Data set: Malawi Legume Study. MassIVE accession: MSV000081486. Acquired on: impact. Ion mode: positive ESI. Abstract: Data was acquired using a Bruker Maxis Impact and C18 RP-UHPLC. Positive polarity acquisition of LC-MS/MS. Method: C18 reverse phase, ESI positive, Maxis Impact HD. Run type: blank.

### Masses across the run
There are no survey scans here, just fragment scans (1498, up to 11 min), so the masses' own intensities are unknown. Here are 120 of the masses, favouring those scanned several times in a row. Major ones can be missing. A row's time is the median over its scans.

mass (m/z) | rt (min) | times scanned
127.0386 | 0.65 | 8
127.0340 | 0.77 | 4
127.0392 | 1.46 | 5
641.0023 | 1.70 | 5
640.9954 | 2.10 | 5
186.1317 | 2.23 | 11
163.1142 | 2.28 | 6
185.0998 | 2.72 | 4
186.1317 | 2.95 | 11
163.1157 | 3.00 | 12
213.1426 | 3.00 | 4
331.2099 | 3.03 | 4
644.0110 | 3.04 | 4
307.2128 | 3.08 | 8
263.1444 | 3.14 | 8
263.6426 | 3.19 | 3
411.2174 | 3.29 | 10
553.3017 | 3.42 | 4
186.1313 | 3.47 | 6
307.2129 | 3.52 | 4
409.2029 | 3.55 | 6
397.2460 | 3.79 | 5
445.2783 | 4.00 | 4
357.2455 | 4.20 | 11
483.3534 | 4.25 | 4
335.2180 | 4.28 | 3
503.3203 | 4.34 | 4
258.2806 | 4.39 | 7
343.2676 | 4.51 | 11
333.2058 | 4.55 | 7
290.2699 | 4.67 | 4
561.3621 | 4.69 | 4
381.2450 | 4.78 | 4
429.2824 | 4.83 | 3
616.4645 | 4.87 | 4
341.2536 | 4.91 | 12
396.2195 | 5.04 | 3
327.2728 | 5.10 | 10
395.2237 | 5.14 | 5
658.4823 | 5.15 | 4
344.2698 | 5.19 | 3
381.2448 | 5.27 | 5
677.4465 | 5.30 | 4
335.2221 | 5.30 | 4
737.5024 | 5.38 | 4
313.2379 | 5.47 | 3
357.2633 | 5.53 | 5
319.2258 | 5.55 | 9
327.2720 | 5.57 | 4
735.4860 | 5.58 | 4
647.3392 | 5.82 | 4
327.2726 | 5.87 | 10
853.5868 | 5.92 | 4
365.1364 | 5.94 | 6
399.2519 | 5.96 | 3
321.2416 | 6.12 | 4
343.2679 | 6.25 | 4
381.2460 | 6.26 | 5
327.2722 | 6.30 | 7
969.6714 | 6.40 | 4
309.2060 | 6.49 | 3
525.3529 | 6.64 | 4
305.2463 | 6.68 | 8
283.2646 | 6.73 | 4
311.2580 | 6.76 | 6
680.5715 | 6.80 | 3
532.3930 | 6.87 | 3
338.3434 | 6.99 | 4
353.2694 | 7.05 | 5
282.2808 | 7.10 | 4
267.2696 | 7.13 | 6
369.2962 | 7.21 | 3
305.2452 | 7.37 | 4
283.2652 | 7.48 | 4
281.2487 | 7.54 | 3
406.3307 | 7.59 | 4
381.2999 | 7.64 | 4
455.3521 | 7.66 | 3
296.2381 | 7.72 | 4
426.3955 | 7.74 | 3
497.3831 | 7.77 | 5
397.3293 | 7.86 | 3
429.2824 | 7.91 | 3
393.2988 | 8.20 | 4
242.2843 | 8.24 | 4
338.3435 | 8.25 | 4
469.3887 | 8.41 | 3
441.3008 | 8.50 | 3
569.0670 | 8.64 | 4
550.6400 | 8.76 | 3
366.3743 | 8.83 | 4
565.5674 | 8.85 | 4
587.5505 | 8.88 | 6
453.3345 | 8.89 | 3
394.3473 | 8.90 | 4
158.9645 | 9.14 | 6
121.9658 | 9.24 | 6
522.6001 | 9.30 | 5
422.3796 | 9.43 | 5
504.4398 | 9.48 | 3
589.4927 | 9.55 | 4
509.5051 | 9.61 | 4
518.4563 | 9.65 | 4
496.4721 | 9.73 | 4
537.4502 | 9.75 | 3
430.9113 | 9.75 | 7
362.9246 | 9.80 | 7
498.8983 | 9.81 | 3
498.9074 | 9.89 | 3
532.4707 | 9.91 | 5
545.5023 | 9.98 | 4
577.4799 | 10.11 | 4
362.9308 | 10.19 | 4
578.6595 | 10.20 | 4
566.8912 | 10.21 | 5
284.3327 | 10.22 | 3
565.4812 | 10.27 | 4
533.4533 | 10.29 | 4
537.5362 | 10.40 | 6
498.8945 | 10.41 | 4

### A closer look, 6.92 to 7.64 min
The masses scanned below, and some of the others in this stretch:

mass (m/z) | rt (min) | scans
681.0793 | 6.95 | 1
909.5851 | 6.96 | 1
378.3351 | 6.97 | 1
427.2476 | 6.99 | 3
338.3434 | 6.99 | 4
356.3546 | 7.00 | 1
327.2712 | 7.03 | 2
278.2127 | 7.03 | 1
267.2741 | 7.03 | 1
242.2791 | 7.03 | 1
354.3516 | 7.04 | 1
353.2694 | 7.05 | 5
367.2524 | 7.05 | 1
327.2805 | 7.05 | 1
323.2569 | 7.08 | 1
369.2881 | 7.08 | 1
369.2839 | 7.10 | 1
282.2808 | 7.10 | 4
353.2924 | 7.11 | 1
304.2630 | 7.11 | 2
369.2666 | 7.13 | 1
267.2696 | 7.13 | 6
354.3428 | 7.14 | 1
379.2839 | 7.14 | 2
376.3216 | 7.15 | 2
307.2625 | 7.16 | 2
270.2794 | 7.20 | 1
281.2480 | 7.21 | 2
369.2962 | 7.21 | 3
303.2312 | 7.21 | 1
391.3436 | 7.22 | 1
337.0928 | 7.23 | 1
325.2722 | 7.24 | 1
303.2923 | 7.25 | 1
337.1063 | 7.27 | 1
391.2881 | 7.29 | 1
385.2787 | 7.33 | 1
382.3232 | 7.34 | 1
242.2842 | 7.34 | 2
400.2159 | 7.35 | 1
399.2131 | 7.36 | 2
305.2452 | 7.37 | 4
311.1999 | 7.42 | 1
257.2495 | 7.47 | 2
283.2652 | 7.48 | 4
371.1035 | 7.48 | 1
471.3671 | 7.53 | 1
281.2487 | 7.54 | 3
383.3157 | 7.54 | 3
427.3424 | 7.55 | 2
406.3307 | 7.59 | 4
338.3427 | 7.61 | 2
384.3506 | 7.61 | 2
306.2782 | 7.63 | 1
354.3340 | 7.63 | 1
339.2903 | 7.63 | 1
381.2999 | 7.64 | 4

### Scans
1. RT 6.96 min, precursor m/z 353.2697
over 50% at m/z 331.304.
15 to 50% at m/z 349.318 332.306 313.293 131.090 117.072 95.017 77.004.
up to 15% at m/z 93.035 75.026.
Best ion formula, uncertain: C21H37O4+. A better scan would help confirm this. Some main peaks are unassigned, so the spectrum may be mixed.

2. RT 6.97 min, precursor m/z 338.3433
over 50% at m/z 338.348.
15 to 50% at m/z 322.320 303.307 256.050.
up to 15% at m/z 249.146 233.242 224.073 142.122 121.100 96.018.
Best ion formula, uncertain: C22H44NO+.

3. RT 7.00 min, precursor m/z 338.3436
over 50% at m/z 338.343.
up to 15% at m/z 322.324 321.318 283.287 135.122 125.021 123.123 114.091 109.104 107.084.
Best ion formula, uncertain: C22H44NO+.

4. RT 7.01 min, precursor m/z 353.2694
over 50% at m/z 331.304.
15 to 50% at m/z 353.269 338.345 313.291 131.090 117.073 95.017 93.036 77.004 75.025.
Best ion formula, uncertain: C21H37O4+. A better scan would help confirm this. Some main peaks are unassigned, so the spectrum may be mixed.

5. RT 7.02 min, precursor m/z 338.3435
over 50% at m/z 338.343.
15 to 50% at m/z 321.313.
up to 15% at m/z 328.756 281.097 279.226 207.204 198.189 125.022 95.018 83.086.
Best ion formula, uncertain: C22H44NO+.

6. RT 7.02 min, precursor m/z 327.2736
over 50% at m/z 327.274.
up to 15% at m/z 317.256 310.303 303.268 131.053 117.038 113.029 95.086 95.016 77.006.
Fragments with one fitting formula: 95.086 C7H11+.

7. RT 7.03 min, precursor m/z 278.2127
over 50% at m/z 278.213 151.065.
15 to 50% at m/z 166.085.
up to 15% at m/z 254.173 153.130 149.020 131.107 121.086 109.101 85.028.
Best ion formula, uncertain: C17H28NO2+.

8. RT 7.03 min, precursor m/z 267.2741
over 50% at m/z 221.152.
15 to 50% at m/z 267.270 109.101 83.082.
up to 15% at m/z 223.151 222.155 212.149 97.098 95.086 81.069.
Not annotated.

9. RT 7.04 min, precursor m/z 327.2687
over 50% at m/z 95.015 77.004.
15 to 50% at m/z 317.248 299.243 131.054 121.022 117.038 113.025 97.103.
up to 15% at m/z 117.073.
Fragments with one fitting formula: 113.025 C5H5O3+.

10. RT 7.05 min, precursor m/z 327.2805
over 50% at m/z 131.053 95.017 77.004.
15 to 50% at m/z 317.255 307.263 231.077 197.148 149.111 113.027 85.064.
Unknown.

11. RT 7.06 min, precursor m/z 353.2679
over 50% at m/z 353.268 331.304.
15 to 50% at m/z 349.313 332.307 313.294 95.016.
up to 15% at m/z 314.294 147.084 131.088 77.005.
Best ion formula, uncertain: C21H37O4+. A better scan would help confirm this. Some main peaks are unassigned, so the spectrum may be mixed.

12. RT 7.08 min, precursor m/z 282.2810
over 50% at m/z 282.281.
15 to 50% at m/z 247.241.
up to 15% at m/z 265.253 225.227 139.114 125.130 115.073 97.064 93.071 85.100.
Best ion formula, uncertain: C18H36NO+.

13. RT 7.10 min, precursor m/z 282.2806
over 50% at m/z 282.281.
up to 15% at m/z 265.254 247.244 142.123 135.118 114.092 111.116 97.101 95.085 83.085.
Tentatively the lipid FA 18:1 amide (C18H35NO, [M+H]+). (p = 0.55).
Assigned peaks:
- 83.085 = C6H11+ (C12H25NO lost)
- 95.085 = C7H11+ (C11H25NO lost)
- 97.101 = C7H13+ (C11H23NO lost)
- 111.116 = C8H15+ (C10H21NO lost)
- 114.092 = C6H12NO+ (C12H24 lost)
- 135.118 = C10H15+
- 142.123 = C8H16NO+ (C10H20 lost)
- 247.244 = C18H31+ (H2O + NH3 lost)
- 265.254 = C18H33O+ (NH3 lost)
- 282.281 = C18H36NO+ (precursor)

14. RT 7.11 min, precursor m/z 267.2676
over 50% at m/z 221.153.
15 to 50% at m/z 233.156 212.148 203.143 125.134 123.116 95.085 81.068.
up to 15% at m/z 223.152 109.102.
Best ion formula, uncertain: C18H35O+. Some main peaks are unassigned, so the spectrum may be mixed.

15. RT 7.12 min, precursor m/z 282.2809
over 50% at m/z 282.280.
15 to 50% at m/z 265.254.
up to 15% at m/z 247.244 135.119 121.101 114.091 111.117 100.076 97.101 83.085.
Tentatively the lipid FA 18:1 amide (C18H35NO, [M+H]+). (p = 0.55).
Assigned peaks:
- 83.085 = C6H11+ (C12H25NO lost)
- 97.101 = C7H13+ (C11H23NO lost)
- 100.076 = C5H10NO+ (C13H26 lost)
- 111.117 = C8H15+ (C10H21NO lost)
- 114.091 = C6H12NO+ (C12H24 lost)
- 121.101 = C9H13+
- 247.244 = C18H31+ (H2O + NH3 lost)
- 265.254 = C18H33O+ (NH3 lost)
- 282.280 = C18H36NO+ (precursor)

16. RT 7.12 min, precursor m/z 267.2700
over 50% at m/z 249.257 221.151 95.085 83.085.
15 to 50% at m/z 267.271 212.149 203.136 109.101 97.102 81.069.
The ion is C18H35O+. (p = 1.00).
Assigned peaks:
- 81.069 = C6H9+ (C12H26O lost)
- 83.085 = C6H11+ (C12H24O lost)
- 95.085 = C7H11+ (C11H24O lost)
- 97.102 = C7H13+ (C11H22O lost)
- 109.101 = C8H13+ (C10H22O lost)
- 249.257 = C18H33+ (H2O lost)
- 267.271 = C18H35O+ (precursor)

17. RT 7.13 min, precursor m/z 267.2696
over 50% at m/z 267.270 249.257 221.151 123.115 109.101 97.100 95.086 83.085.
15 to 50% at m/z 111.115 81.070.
The ion is C18H35O+. (p = 1.00).
Assigned peaks:
- 81.070 = C6H9+ (C12H26O lost)
- 83.085 = C6H11+ (C12H24O lost)
- 95.086 = C7H11+ (C11H24O lost)
- 97.100 = C7H13+ (C11H22O lost)
- 109.101 = C8H13+ (C10H22O lost)
- 249.257 = C18H33+ (H2O lost)
- 267.270 = C18H35O+ (precursor)

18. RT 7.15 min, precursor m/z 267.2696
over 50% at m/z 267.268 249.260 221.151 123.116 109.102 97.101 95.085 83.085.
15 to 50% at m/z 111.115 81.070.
The ion is C18H35O+. (p = 1.00).
Assigned peaks:
- 81.070 = C6H9+ (C12H26O lost)
- 83.085 = C6H11+ (C12H24O lost)
- 95.085 = C7H11+ (C11H24O lost)
- 97.101 = C7H13+ (C11H22O lost)
- 109.102 = C8H13+ (C10H22O lost)
- 123.116 = C9H15+ (C9H20O lost)
- 249.260 = C18H33+ (H2O lost)
- 267.268 = C18H35O+ (precursor)

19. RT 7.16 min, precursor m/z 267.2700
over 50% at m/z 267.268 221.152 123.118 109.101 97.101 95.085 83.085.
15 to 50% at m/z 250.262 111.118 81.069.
The ion is C18H35O+. (p = 1.00).
Assigned peaks:
- 81.069 = C6H9+ (C12H26O lost)
- 83.085 = C6H11+ (C12H24O lost)
- 95.085 = C7H11+ (C11H24O lost)
- 97.101 = C7H13+ (C11H22O lost)
- 109.101 = C8H13+ (C10H22O lost)
- 111.118 = C8H15+ (C10H20O lost)
- 123.118 = C9H15+ (C9H20O lost)
- 267.268 = C18H35O+ (precursor)

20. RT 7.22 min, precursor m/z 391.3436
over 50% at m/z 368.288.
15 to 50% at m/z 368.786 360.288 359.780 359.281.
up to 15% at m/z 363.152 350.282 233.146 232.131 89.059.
Fragments with one fitting formula: 89.059 C4H9O2+.

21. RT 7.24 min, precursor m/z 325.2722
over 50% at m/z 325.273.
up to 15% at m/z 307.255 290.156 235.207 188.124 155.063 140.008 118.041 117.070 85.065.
Best ion formula, uncertain: C20H37O3+. A better scan would help confirm this.

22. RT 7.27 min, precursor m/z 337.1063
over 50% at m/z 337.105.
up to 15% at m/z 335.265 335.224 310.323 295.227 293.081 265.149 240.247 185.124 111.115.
Best ion formula, uncertain: C18H18NaO5+. This ion alone may not settle the call.

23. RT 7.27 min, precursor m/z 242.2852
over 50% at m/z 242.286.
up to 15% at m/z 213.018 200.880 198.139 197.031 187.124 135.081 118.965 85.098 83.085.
Best ion formula, uncertain: C16H36N+.

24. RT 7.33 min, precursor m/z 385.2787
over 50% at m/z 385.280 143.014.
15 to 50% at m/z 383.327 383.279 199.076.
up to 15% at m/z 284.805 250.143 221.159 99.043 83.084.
Fragments with one fitting formula: 83.084 C6H11+.

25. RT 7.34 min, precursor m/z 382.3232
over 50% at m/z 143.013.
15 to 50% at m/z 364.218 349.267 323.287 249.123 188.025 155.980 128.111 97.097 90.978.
Not annotated.

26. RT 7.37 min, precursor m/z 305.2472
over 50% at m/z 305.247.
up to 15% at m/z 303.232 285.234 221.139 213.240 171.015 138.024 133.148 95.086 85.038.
The ion is C20H33O2+.

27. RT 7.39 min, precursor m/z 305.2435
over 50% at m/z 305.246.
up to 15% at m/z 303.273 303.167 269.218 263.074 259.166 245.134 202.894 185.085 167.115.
The ion is C18H34NaO2+. This ion alone may not settle the call.

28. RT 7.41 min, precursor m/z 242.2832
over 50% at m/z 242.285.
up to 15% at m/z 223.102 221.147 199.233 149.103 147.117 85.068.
Best ion formula, uncertain: C16H36N+. A better scan would help confirm this.

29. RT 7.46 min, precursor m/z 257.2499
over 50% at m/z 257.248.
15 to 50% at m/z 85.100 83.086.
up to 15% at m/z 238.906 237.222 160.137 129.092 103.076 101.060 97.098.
The ion is C16H33O2+. A better scan would help confirm this.

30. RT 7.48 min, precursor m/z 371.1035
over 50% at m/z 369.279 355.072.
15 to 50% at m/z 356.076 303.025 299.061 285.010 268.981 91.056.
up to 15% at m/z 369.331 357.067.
Not annotated.

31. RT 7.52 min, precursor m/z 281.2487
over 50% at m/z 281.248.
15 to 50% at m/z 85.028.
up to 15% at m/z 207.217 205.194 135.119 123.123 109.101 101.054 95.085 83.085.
Best ion formula, uncertain: C18H33O2+. (p = 0.87).
Assigned peaks:
- 83.085 = C6H11+ (C12H22O2 lost)
- 85.028 = C4H5O2+ (C14H28 lost)
- 95.085 = C7H11+ (C11H22O2 lost)
- 109.101 = C8H13+ (C10H20O2 lost)
- 205.194 = C15H25+ (C3H8O2 lost)
- 281.248 = C18H33O2+ (precursor)

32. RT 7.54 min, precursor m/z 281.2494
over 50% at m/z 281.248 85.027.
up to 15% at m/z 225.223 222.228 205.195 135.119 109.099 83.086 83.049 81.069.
The ion is C18H33O2+. A better scan would help confirm this.

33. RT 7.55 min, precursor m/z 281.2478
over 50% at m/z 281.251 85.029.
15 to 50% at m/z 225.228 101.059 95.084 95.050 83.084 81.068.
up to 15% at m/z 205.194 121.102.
Fragments with one fitting formula: 121.102 C9H13+, 95.050 C6H7O+, 85.029 C4H5O2+.

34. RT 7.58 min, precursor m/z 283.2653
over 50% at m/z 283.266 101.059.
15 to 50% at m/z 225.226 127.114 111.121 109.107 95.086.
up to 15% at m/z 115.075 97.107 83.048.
Fragments with one fitting formula: 95.086 C7H11+.

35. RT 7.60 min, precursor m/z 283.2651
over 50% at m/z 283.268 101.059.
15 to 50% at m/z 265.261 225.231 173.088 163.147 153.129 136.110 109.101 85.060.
No annotation.

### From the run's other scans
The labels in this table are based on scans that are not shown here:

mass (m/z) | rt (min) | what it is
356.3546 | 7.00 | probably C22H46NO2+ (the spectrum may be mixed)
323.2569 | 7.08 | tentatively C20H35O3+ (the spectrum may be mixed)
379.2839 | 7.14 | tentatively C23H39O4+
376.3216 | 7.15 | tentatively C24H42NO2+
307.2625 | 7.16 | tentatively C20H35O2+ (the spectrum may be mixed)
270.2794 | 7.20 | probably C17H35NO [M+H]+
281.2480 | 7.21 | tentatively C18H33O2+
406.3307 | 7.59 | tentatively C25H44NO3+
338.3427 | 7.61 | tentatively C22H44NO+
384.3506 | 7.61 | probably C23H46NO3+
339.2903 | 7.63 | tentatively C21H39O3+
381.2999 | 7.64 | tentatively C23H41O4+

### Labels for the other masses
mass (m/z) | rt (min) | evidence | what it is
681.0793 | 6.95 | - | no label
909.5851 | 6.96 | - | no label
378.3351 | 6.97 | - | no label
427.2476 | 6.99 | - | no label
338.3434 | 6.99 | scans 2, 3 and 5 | tentatively C22H44NO+
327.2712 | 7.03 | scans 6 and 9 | no label
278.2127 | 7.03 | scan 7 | tentatively C17H28NO2+
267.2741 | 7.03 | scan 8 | no label
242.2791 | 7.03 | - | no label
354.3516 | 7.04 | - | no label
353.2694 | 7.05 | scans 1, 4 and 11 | tentatively C21H37O4+ (the spectrum may be mixed)
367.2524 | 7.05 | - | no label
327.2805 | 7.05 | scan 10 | no label
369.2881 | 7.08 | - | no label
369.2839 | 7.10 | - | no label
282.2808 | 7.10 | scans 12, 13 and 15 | tentatively FA 18:1 amide, C18H35NO [M+H]+, usually a lab contaminant
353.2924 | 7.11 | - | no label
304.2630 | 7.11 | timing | probably [M+Na]+ of the molecule that gives 282.2808 (tentatively FA 18:1 amide), usually a lab contaminant
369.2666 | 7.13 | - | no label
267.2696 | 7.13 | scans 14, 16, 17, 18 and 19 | tentatively C18H35O+ (the spectrum may be mixed)
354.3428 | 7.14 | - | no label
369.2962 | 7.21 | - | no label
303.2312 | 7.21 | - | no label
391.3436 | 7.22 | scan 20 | no label
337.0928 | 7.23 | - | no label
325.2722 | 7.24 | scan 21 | tentatively C20H37O3+
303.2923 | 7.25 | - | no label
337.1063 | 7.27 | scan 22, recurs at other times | tentatively C18H18NaO5+ (perhaps background, or a peak's tail)
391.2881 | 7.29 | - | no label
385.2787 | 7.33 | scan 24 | no label
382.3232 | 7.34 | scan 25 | no label
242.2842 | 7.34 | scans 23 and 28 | tentatively C16H36N+
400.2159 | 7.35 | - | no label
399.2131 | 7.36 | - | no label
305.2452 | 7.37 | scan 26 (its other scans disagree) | probably C20H33O2+
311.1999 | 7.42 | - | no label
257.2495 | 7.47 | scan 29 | probably C16H33O2+
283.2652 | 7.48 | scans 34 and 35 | no label
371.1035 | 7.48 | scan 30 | no label
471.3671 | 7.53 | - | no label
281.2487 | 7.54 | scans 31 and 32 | tentatively C18H33O2+
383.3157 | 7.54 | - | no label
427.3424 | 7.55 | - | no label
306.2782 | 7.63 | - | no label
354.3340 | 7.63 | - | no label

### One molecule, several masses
- At 7.10 min, 2 masses probably come from one molecule, tentatively FA 18:1 amide (C18H35NO), usually a lab contaminant: 282.2808 [M+H]+ and 304.2630 [M+Na]+.